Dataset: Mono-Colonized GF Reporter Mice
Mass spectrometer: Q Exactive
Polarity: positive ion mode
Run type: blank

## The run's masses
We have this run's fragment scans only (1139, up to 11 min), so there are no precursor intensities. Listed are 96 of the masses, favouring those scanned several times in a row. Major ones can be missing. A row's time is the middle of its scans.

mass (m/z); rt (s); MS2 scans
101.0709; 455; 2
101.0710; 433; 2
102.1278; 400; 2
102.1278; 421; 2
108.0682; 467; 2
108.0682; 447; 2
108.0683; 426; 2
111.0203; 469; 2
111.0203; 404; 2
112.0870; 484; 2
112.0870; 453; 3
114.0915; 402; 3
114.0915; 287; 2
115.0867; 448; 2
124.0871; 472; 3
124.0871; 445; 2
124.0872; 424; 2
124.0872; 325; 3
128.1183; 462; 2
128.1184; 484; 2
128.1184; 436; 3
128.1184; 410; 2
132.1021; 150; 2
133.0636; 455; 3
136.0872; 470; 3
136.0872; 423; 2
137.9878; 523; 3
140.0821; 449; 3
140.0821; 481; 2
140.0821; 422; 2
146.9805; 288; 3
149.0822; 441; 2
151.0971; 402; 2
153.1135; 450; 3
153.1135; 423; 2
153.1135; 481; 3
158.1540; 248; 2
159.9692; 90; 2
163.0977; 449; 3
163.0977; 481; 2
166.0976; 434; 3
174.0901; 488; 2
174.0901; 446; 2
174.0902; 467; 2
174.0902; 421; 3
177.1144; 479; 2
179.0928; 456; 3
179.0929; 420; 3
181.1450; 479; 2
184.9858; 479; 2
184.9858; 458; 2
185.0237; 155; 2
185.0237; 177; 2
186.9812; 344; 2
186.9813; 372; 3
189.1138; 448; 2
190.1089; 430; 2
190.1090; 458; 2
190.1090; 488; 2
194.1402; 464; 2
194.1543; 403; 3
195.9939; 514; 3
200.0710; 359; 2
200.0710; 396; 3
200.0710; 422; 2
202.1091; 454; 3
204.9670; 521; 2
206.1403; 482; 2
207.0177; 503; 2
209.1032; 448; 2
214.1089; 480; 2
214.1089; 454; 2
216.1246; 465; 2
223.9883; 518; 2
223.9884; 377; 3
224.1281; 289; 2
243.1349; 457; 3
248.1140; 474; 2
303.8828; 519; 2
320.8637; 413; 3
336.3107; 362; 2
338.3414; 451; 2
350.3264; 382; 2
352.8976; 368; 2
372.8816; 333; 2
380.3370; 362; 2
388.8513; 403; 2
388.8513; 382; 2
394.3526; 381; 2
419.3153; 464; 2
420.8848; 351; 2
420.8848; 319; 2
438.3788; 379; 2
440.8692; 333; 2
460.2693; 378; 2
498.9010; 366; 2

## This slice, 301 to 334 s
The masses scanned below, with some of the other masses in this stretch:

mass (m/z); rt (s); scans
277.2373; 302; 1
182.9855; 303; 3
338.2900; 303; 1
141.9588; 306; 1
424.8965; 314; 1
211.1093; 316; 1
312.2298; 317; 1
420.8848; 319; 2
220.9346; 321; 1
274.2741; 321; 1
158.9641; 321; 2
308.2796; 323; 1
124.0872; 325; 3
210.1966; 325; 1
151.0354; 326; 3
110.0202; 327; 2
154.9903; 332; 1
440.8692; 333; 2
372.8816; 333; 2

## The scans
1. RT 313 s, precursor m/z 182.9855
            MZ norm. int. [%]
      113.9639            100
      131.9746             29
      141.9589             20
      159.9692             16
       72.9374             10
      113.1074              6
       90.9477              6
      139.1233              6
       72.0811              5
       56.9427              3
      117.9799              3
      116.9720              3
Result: Reads as inorganic or metal-containing ion.

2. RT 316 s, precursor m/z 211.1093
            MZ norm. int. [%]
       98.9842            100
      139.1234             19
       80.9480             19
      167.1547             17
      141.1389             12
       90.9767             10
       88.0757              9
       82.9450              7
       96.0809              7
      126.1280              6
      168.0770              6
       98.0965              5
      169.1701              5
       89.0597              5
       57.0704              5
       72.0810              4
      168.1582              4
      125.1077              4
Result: Tentatively Di-n-butyl phosphate, CCCCOP(=O)(O)OCCCC or a related isomer (C8H19O4P, [M+H]+). Likely class: Organic phosphoric acids and derivatives.
Chance of each structure for C8H19O4P [M+H]+: Di-n-butyl phosphate, CCCCOP(=O)(O)OCCCC: 0.41; 2-Ethylhexyl dihydrogen phosphate, CCCCC(CC)COP(=O)(O)O: 0.08; Octyl dihydrogen phosphate, CCCCCCCCOP(=O)(O)O: 0.06; other: 0.45
Assigned peaks: 98.9842 = H4O4P+; 57.0704 = C4H9+

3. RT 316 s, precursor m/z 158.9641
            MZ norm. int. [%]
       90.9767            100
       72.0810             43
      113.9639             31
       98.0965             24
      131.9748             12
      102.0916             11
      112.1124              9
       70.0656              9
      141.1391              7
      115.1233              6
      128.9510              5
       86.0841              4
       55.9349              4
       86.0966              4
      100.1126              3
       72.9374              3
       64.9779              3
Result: Not annotated.

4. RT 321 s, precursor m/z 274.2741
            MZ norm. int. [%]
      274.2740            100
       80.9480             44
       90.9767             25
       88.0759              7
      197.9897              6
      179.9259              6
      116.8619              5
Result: Best ion formula, uncertain: C16H36NO2+.

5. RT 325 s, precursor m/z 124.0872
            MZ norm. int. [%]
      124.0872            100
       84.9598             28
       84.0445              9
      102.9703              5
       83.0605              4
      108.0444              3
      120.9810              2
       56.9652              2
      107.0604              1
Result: Best ion formula, uncertain: C6H10N3+. May be an in-source fragment.

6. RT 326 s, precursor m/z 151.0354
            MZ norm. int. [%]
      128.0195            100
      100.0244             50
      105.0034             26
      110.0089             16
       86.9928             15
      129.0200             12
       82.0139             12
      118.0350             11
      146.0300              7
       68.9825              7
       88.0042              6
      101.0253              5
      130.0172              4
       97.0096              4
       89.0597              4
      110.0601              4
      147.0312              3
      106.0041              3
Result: Reads as magnesium adduct ion (MgC5H7N2O2+).

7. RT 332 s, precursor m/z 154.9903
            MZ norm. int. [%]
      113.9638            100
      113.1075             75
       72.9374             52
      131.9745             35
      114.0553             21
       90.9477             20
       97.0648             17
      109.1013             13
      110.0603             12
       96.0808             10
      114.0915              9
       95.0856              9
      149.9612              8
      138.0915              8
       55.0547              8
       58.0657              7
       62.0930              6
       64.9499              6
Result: Reads as inorganic or metal-containing ion.

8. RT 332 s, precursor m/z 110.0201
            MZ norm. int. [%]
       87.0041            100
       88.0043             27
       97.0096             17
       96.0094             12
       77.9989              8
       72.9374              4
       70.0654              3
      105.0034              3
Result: Reads as inorganic or metal-containing ion.

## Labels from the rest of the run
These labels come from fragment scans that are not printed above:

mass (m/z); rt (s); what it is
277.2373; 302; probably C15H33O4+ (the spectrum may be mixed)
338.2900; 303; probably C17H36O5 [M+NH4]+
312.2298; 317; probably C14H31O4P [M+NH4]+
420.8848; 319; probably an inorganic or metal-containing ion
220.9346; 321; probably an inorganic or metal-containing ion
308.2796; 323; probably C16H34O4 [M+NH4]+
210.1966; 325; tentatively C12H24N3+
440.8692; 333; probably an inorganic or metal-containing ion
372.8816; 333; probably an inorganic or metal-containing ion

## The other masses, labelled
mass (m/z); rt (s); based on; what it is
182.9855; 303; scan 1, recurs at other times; probably an inorganic or metal-containing ion (perhaps background, or a peak's tail)
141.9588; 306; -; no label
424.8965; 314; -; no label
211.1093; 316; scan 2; tentatively Di-n-butyl phosphate or an isomer, C8H19O4P [M+H]+, usually a lab contaminant
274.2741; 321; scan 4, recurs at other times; tentatively C16H36NO2+ (perhaps background, or a peak's tail)
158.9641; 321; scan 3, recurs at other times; no label (perhaps background, or a peak's tail)
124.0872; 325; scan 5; tentatively C6H10N3+
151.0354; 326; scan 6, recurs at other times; probably a magnesium adduct ion (perhaps background, or a peak's tail)
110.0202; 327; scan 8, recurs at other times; probably an inorganic or metal-containing ion (perhaps background, or a peak's tail)
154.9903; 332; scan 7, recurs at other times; probably an inorganic or metal-containing ion (perhaps background, or a peak's tail)